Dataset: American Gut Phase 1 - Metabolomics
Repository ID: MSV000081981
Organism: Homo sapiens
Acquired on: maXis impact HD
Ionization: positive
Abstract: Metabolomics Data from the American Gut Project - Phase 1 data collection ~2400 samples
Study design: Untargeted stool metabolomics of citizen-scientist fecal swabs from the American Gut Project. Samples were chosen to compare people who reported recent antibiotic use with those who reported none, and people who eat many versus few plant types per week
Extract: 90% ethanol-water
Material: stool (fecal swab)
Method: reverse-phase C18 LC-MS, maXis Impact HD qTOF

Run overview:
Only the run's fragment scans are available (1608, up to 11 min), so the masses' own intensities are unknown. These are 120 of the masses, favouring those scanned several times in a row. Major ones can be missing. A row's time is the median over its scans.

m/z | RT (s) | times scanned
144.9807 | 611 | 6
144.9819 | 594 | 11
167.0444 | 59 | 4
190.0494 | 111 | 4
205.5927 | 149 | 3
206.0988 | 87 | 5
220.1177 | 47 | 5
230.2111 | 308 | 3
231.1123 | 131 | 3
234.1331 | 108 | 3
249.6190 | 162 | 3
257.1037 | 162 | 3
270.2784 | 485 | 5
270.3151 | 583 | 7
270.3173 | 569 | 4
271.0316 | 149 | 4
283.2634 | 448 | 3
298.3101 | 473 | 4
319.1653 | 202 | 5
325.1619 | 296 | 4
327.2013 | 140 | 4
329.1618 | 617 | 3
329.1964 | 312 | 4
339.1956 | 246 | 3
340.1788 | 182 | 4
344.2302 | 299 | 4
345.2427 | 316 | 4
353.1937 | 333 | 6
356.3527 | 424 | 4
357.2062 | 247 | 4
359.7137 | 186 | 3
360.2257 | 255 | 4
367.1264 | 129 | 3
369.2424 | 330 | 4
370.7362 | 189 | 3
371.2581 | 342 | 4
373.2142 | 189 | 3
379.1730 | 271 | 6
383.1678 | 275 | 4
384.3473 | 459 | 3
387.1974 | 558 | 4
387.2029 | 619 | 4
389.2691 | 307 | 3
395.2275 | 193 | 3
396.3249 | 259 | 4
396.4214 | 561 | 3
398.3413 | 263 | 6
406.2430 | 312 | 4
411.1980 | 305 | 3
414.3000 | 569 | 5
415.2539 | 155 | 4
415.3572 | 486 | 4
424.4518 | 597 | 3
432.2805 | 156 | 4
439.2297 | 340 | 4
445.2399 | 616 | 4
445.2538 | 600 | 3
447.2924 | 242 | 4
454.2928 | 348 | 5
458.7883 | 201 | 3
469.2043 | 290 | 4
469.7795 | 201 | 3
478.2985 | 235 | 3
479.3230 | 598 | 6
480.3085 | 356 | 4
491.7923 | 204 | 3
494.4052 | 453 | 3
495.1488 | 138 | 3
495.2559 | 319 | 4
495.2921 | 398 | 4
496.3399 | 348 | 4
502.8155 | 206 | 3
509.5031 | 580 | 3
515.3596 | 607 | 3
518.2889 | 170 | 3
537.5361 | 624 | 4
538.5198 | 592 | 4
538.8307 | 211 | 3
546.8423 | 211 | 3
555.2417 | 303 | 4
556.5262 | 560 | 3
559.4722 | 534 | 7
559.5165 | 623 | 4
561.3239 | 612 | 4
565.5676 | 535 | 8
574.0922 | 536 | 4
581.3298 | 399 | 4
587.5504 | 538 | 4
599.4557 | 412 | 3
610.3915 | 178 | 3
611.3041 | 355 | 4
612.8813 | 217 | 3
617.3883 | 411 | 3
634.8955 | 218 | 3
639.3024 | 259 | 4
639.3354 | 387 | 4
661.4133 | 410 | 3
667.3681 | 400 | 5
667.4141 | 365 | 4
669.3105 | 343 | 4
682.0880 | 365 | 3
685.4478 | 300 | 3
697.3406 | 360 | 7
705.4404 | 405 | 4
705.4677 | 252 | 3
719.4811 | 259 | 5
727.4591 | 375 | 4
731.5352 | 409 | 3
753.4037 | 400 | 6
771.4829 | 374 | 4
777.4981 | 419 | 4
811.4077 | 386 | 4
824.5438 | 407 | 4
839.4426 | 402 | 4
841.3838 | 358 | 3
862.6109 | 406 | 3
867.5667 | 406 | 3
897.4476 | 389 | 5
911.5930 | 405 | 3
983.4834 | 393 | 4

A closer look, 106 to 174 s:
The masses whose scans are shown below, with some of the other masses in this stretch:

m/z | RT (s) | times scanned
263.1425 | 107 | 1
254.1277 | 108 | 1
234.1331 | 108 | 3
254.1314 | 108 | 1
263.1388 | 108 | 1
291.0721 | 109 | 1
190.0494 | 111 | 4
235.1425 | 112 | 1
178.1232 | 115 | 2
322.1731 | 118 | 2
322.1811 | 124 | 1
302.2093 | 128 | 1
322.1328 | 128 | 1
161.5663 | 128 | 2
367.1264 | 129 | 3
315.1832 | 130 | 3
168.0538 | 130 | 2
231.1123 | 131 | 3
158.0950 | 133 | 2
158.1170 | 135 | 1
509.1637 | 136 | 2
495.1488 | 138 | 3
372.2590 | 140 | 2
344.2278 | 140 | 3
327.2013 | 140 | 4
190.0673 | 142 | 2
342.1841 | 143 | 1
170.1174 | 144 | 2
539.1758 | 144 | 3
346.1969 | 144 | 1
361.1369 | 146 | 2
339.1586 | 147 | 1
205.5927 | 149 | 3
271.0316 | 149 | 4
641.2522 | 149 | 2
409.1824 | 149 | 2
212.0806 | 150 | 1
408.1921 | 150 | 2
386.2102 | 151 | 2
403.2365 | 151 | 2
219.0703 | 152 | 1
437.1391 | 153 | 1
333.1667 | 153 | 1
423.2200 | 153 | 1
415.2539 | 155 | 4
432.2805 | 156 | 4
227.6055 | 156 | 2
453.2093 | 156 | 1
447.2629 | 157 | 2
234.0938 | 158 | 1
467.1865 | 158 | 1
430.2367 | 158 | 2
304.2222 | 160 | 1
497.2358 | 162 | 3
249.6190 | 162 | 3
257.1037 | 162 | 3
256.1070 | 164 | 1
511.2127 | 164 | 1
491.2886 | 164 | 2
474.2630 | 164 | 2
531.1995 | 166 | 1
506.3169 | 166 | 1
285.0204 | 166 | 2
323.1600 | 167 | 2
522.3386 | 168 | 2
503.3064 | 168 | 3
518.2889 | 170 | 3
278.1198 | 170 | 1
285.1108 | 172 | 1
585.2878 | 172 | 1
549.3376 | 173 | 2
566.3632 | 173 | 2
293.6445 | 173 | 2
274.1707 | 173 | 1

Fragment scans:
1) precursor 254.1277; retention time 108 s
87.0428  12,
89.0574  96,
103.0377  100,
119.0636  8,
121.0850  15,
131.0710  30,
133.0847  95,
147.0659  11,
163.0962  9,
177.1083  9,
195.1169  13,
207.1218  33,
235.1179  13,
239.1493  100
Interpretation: By mass alone: 131.0710 C6H11O3+.

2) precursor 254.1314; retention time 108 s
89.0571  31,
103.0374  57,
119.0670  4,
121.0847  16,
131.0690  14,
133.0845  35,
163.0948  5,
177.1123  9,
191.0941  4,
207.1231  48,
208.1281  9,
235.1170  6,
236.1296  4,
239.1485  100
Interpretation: Probably not a sample metabolite as such: magnesium adduct ion, MgC8H21N3O3Na+.

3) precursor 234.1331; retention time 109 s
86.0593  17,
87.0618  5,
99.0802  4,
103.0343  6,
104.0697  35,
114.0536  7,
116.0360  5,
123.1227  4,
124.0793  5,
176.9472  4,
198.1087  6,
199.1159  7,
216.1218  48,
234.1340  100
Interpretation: Fragment formulas: 216.1218 C10H18NO4+, 104.0697 C4H10NO2+, 86.0593 C4H8NO+. [M+H]+ of C10H19NO5; best candidate, uncertain: Hopantenic acid, CC(C)(CO)C(O)C(=O)NCCCC(=O)O. Likely class: Carboxylic acids and derivatives.
Possible structures for C10H19NO5 [M+H]+ (probability):
Hopantenic acid, CC(C)(CO)C(O)C(=O)NCCCC(=O)O (0.57)
Methyl pantothenate, COC(=O)CCNC(=O)C(O)C(C)(C)CO (0.04)
not listed (0.39)

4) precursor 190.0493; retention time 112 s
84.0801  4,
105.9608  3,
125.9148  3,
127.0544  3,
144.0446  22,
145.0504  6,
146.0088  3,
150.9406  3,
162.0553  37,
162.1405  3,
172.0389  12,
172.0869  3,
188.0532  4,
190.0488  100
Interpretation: Ion C10H8NO3+, likely [M+H]+ of C10H7NO3; structure open. This scan alone may not settle the call.
Possible structures for C10H7NO3 [M+H]+ (probability):
Kynurenic acid, O=C(O)c1cc(=O)c2ccccc2[nH]1 (0.28)
8-hydroxy-2-quinolinecarboxylic acid, O=C(O)c1ccc2cccc(O)c2n1 (0.09)
not listed (0.63)

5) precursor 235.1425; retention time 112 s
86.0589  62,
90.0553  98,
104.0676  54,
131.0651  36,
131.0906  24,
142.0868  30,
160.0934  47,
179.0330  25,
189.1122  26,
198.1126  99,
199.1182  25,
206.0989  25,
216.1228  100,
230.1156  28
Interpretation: By mass alone: 142.0868 C7H12NO2+, 90.0553 C3H8NO2+, 86.0589 C4H8NO+.

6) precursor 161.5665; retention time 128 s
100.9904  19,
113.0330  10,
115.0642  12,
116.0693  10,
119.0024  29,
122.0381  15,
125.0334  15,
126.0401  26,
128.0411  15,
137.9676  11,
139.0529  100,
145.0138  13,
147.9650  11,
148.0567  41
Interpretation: Unknown.

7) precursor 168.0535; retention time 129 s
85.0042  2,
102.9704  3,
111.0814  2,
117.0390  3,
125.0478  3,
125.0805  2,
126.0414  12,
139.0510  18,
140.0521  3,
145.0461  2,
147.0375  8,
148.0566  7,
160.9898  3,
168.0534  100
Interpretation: Mass differences fit HNCO to 125.0478.

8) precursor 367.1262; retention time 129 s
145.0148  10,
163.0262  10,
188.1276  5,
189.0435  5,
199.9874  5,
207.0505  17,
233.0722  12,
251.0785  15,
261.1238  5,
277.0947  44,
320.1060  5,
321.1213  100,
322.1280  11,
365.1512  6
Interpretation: Ion C18H18F3N2O3+, likely [M+H]+ of C18H17F3N2O3; structure open. This scan alone may not settle the call.
Possible structures for C18H17F3N2O3 [M+H]+ (probability):
Ridogrel, O=C(O)CCCCON=C(c1cccnc1)c1cccc(C(F)(F)F)c1 (0.25)
not listed (0.75)

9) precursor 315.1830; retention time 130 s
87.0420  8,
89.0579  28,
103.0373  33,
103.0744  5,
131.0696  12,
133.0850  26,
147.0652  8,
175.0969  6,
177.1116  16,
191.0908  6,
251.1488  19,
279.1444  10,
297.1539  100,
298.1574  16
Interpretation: Probably not a sample metabolite as such: magnesium adduct ion, MgC15H31O3S+.

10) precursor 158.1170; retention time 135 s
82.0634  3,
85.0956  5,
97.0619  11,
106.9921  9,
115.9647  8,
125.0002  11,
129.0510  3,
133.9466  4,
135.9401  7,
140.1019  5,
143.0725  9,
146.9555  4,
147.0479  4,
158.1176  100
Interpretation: The ion is C8H16NO2+. This scan alone may not settle the call.

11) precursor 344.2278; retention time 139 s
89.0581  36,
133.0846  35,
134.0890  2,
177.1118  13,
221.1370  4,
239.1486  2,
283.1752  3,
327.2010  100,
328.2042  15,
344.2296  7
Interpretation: [M+NH4]+ of C14H30O8, probably heptaethylene glycol, OCCOCCOCCOCCOCCOCCOCCO. Likely class: Organooxygen compounds. This scan alone may not settle the call.
Possible structures for C14H30O8 [M+NH4]+ (probability):
heptaethylene glycol, OCCOCCOCCOCCOCCOCCOCCO (0.89)
not listed (0.11)

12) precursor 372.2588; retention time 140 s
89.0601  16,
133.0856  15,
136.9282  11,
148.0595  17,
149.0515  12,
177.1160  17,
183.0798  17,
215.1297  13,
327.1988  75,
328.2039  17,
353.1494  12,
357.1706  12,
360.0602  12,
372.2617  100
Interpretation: Mass differences fit C2H7N to 327.1988. By mass alone: 89.0601 C4H9O2+. Commonly read as 89.0601 (polyethylene glycol unit), though other structures fit.

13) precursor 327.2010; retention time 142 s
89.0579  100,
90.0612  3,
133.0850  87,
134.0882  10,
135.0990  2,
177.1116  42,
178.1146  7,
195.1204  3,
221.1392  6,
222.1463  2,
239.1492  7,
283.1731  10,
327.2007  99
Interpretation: Appears at about the same time as scan 11, and together they fit one molecule, C14H30O8, as [M+NH4]+ there and [M+H]+ here. The ion is then C14H31O8+.

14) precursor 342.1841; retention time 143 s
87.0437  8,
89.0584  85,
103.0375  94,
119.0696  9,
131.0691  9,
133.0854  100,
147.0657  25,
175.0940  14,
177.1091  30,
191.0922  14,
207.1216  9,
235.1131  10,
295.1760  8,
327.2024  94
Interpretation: Probably not a sample metabolite as such: magnesium adduct ion, MgC18H28N3S+.

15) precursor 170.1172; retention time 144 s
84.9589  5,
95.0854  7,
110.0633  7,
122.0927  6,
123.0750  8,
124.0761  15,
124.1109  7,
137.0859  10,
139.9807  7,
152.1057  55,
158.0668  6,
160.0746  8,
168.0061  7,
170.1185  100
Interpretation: Fragments: 152.1057 C9H14NO+, 124.1109 C8H14N+, 124.0761 C7H10NO+, 95.0854 C7H11+. Ion C9H16NO2+, likely [M+H]+ of C9H15NO2; structure open.
Possible structures for C9H15NO2 [M+H]+ (probability):
8a-hydroxy-8-methyl-1,2,5,6,7,8-hexahydroindolizin-3-one, CC1CCCN2C(=O)CCC12O (0.17)
not listed (0.83)

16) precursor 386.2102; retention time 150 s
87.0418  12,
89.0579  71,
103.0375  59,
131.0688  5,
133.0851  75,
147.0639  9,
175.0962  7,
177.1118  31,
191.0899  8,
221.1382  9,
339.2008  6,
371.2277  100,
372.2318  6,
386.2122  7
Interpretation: Probably not a sample metabolite as such: magnesium adduct ion, MgC13H34N2O9+.

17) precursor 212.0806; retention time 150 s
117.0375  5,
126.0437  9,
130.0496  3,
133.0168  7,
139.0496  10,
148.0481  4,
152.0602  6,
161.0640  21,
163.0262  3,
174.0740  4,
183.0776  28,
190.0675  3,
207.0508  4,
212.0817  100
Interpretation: Tentative composition C12H10N3O+. This scan alone may not settle the call.

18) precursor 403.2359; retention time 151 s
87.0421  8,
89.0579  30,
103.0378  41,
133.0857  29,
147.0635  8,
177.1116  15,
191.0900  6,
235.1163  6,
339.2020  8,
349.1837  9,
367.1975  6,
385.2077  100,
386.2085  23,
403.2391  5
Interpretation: Probably not a sample metabolite as such: magnesium adduct ion, MgC14H36N4O6Na+.

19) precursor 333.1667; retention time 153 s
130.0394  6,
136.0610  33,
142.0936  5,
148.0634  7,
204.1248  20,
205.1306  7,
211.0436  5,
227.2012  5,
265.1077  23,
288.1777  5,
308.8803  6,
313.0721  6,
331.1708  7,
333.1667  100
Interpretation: Mass differences fit C5H7NO3 to 204.1248. By mass alone: 130.0394 C7H4N3+.

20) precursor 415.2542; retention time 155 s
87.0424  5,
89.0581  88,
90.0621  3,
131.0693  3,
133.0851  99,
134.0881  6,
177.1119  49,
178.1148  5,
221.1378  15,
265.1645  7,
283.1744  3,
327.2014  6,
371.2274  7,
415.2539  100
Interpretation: Assigned product ions: 371.2274 C16H35O9+, 327.2014 C14H31O8+, 265.1645 C12H25O6+, 221.1378 C10H21O5+, 177.1119 C8H17O4+, 133.0851 C6H13O3+. Neutral formula C18H38O10 ([M+H]+); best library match Nonaethylene glycol, SMILES OCCOCCOCCOCCOCCOCCOCCOCCOCCO.

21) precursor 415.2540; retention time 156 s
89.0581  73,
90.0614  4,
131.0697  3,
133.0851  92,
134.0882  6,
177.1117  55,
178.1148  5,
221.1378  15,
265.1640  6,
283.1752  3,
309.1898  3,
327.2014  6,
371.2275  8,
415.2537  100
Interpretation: Fragments: 177.1117 C8H17O4+, 133.0851 C6H13O3+. [M+H]+ of Nonaethylene glycol (C18H38O10); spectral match. OCCOCCOCCOCCOCCOCCOCCOCCOCCO

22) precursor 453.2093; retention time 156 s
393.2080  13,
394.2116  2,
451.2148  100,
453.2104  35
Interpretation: Appears at about the same time as scan 20, and the two masses fit one molecule, C18H38O10, as [M+H]+ there and [M+K]+ here. The ion is then C18H38KO10+.

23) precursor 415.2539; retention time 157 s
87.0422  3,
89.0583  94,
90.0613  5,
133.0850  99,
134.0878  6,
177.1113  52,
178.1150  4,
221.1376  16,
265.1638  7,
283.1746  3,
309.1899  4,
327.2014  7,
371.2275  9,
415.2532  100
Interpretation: Assigned product ions: 177.1113 C8H17O4+, 133.0850 C6H13O3+. Neutral formula C18H38O10 ([M+H]+); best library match Nonaethylene glycol, SMILES C(COCCOCCOCCOCCOCCOCCOCCO)OCCO.

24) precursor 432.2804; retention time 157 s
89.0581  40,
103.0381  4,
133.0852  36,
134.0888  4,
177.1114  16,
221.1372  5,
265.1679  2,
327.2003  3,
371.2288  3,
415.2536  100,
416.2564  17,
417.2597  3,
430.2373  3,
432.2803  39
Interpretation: Appears at about the same time as scan 20, and together they fit one molecule, C18H38O10, as [M+H]+ there and [M+NH4]+ here. Assigned product ions: 415.2536 C18H39O10+, 133.0852 C6H13O3+. [M+NH4]+ of C18H38O10, probably Nonaethylene glycol, OCCOCCOCCOCCOCCOCCOCCOCCOCCO. Likely class: Organooxygen compounds.
Possible structures for C18H38O10 [M+NH4]+ (probability):
Nonaethylene glycol, OCCOCCOCCOCCOCCOCCOCCOCCOCCO (0.87)
not listed (0.13)

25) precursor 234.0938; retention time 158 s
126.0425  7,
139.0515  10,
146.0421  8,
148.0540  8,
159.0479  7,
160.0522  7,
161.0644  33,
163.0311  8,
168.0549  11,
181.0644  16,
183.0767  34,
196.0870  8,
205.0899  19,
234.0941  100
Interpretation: No confident match or formula.

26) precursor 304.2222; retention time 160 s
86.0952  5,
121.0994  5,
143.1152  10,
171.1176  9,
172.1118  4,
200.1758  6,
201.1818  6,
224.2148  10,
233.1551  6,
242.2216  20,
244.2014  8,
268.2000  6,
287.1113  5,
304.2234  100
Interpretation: Mass differences fit 2 H2O to 268.2000, C2H4O2 to 244.2014. By mass alone: 86.0952 C5H12N+. Commonly read as 86.0952 (leucine or isoleucine immonium), though other structures fit.

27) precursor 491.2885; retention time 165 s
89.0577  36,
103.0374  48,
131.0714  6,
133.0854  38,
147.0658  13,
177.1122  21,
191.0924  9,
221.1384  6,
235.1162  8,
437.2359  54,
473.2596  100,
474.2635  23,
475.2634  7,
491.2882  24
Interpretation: Tentative composition C28H44O5P+. This spectrum alone may not be enough to confirm it. Some main peaks are unassigned, so the spectrum may be mixed.

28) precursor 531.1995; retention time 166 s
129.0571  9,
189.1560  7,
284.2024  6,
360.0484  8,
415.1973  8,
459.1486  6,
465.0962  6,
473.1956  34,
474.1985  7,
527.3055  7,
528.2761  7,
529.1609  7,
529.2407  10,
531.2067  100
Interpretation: Unknown.

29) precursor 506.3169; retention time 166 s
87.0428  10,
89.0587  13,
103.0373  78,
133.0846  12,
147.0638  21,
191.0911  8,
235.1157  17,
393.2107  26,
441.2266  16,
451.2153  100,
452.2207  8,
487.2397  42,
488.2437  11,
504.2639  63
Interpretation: Tentative composition C21H48NO12+. This scan alone may not settle the call. Some main peaks are unassigned, so the spectrum may be mixed.

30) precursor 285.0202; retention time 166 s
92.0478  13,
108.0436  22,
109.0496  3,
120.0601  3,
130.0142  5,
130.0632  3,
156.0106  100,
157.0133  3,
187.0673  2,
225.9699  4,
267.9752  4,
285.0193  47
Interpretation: Peaks explained: 156.0106 C6H6NO2S+, 108.0436 C6H6NO+. [M+H]+ of C10H9ClN4O2S, probably Sulfachloropyridazine, Nc1ccc(S(=O)(=O)Nc2ccc(Cl)nn2)cc1.
Possible structures for C10H9ClN4O2S [M+H]+ (probability):
Sulfachloropyridazine, Nc1ccc(S(=O)(=O)Nc2ccc(Cl)nn2)cc1 (0.89)
Sulfaclozine, Nc1ccc(S(=O)(=O)Nc2cncc(Cl)n2)cc1 (0.04)
not listed (0.07)

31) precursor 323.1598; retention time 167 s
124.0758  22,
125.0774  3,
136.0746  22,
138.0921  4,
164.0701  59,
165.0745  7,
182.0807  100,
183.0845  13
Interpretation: Assigned ions: 182.0807 C9H12NO3+, 164.0701 C9H10NO2+, 136.0746 C8H10NO+, 124.0758 C7H10NO+. Tentative composition C16H23N2O5+.

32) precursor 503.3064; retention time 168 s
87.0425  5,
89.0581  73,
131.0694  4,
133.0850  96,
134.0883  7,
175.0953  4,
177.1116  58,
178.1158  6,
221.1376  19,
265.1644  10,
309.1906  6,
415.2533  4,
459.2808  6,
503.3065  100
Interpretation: Assigned product ions: 265.1644 C12H25O6+, 221.1376 C10H21O5+, 177.1116 C8H17O4+, 133.0850 C6H13O3+. Level 2: undecaethylene glycol | C22H46O12 | [M+H]+ | OCCOCCOCCOCCOCCOCCOCCOCCOCCOCCOCCO

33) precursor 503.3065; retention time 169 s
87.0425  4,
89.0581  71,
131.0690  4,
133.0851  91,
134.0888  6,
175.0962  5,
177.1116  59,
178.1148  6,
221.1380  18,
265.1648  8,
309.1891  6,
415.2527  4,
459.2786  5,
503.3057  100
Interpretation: Fragments: 265.1648 C12H25O6+, 221.1380 C10H21O5+, 177.1116 C8H17O4+, 133.0851 C6H13O3+. [M+H]+, C22H46O12, OCCOCCOCCOCCOCCOCCOCCOCCOCCOCCOCCO, undecaethylene glycol [level 2]

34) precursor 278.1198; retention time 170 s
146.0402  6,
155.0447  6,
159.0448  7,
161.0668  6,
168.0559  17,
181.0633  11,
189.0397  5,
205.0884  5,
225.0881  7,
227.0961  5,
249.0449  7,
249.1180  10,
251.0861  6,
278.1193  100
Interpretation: Formula candidates: C15H20NO2S+, score 0.15.

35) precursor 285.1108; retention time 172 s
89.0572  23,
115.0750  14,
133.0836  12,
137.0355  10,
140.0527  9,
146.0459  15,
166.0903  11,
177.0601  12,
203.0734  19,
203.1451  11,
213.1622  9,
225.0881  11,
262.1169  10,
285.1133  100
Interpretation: Mass differences fit C2H4O2 to 225.0881.

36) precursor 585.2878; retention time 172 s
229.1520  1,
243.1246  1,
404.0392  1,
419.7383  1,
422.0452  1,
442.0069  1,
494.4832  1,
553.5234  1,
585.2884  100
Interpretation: Tentative composition C24H50KO13+. This scan alone may not settle the call.

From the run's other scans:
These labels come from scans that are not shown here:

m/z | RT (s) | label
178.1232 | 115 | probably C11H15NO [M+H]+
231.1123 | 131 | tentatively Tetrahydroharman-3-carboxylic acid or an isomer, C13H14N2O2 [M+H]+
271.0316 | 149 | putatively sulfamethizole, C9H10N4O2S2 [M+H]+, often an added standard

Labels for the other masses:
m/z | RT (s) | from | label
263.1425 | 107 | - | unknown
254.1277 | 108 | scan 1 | unknown
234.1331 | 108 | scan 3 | tentatively Hopantenic acid, C10H19NO5 [M+H]+
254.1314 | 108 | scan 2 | probably a magnesium adduct ion
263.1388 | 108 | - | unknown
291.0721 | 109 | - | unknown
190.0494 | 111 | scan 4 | probably C10H7NO3 [M+H]+
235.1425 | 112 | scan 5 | unknown
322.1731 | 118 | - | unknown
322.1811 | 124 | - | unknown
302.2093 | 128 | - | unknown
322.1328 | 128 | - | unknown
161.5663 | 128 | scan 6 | unknown
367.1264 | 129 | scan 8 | probably C18H17F3N2O3 [M+H]+
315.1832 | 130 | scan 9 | probably a magnesium adduct ion
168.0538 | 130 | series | likely a PEG-type polymer or detergent, one of a series with steps of C2H4O
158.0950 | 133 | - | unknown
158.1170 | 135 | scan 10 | probably C8H16NO2+
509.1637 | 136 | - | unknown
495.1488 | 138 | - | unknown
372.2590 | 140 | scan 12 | unknown
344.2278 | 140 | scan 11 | likely heptaethylene glycol, C14H30O8 [M+NH4]+, usually a lab contaminant
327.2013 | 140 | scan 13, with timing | probably [M+H]+ of the molecule that gives 344.2278 (likely heptaethylene glycol), usually a lab contaminant
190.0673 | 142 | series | likely a PEG-type polymer or detergent, one of a series with steps of C2H4O
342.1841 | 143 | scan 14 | probably a magnesium adduct ion, in a PEG-type series, so probably a contaminant
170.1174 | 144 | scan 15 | probably C9H15NO2 [M+H]+
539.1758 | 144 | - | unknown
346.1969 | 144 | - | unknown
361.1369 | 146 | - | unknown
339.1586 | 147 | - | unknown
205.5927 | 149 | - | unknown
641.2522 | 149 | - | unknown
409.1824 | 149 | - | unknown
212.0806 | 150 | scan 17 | tentatively C12H10N3O+
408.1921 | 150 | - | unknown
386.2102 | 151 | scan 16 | probably a magnesium adduct ion, in a PEG-type series, so probably a contaminant
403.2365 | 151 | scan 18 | probably a magnesium adduct ion
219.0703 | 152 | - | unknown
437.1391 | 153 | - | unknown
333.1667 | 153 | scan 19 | unknown
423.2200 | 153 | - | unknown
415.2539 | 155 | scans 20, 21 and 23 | putatively Nonaethylene glycol, C18H38O10 [M+H]+, usually a lab contaminant
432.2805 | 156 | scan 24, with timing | probably [M+NH4]+ of the molecule that gives 415.2539 (putatively Nonaethylene glycol), usually a lab contaminant
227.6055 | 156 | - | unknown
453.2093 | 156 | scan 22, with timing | probably [M+K]+ of the molecule that gives 415.2539 (putatively Nonaethylene glycol), usually a lab contaminant
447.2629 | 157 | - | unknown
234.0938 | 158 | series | likely a PEG-type polymer or detergent, one of a series with steps of C2H4O
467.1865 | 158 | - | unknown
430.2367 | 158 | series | likely a PEG-type polymer or detergent, one of a series with steps of C2H4O
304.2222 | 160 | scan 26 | unknown
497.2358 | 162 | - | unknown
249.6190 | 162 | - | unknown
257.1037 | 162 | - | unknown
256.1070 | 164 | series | likely a PEG-type polymer or detergent, one of a series with steps of C2H4O
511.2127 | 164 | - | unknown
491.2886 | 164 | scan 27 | tentatively C28H44O5P+ (the spectrum may be mixed)
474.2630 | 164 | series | likely a PEG-type polymer or detergent, one of a series with steps of C2H4O
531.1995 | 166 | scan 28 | unknown
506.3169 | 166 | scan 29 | tentatively C21H48NO12+ (the spectrum may be mixed)
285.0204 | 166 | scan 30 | likely Sulfachloropyridazine, C10H9ClN4O2S [M+H]+, often an added standard
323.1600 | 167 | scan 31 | tentatively C16H23N2O5+
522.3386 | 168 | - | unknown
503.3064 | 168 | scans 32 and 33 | putatively undecaethylene glycol, C22H46O12 [M+H]+, usually a lab contaminant
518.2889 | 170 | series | likely a PEG-type polymer or detergent, one of a series with steps of C2H4O
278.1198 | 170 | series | likely a PEG-type polymer or detergent, one of a series with steps of C2H4O
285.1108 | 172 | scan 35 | unknown
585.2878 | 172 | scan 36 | tentatively C24H50KO13+
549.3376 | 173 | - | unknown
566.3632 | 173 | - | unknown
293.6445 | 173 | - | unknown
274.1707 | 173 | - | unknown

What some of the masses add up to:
- At 140 s, 2 masses probably come from one molecule, likely heptaethylene glycol (C14H30O8), usually a lab contaminant: 344.2278 [M+NH4]+ and 327.2013 [M+H]+.
- At 155 s, 3 masses probably come from one molecule, putatively Nonaethylene glycol (C18H38O10), usually a lab contaminant: 415.2539 [M+H]+, 432.2805 [M+NH4]+ and 453.2093 [M+K]+.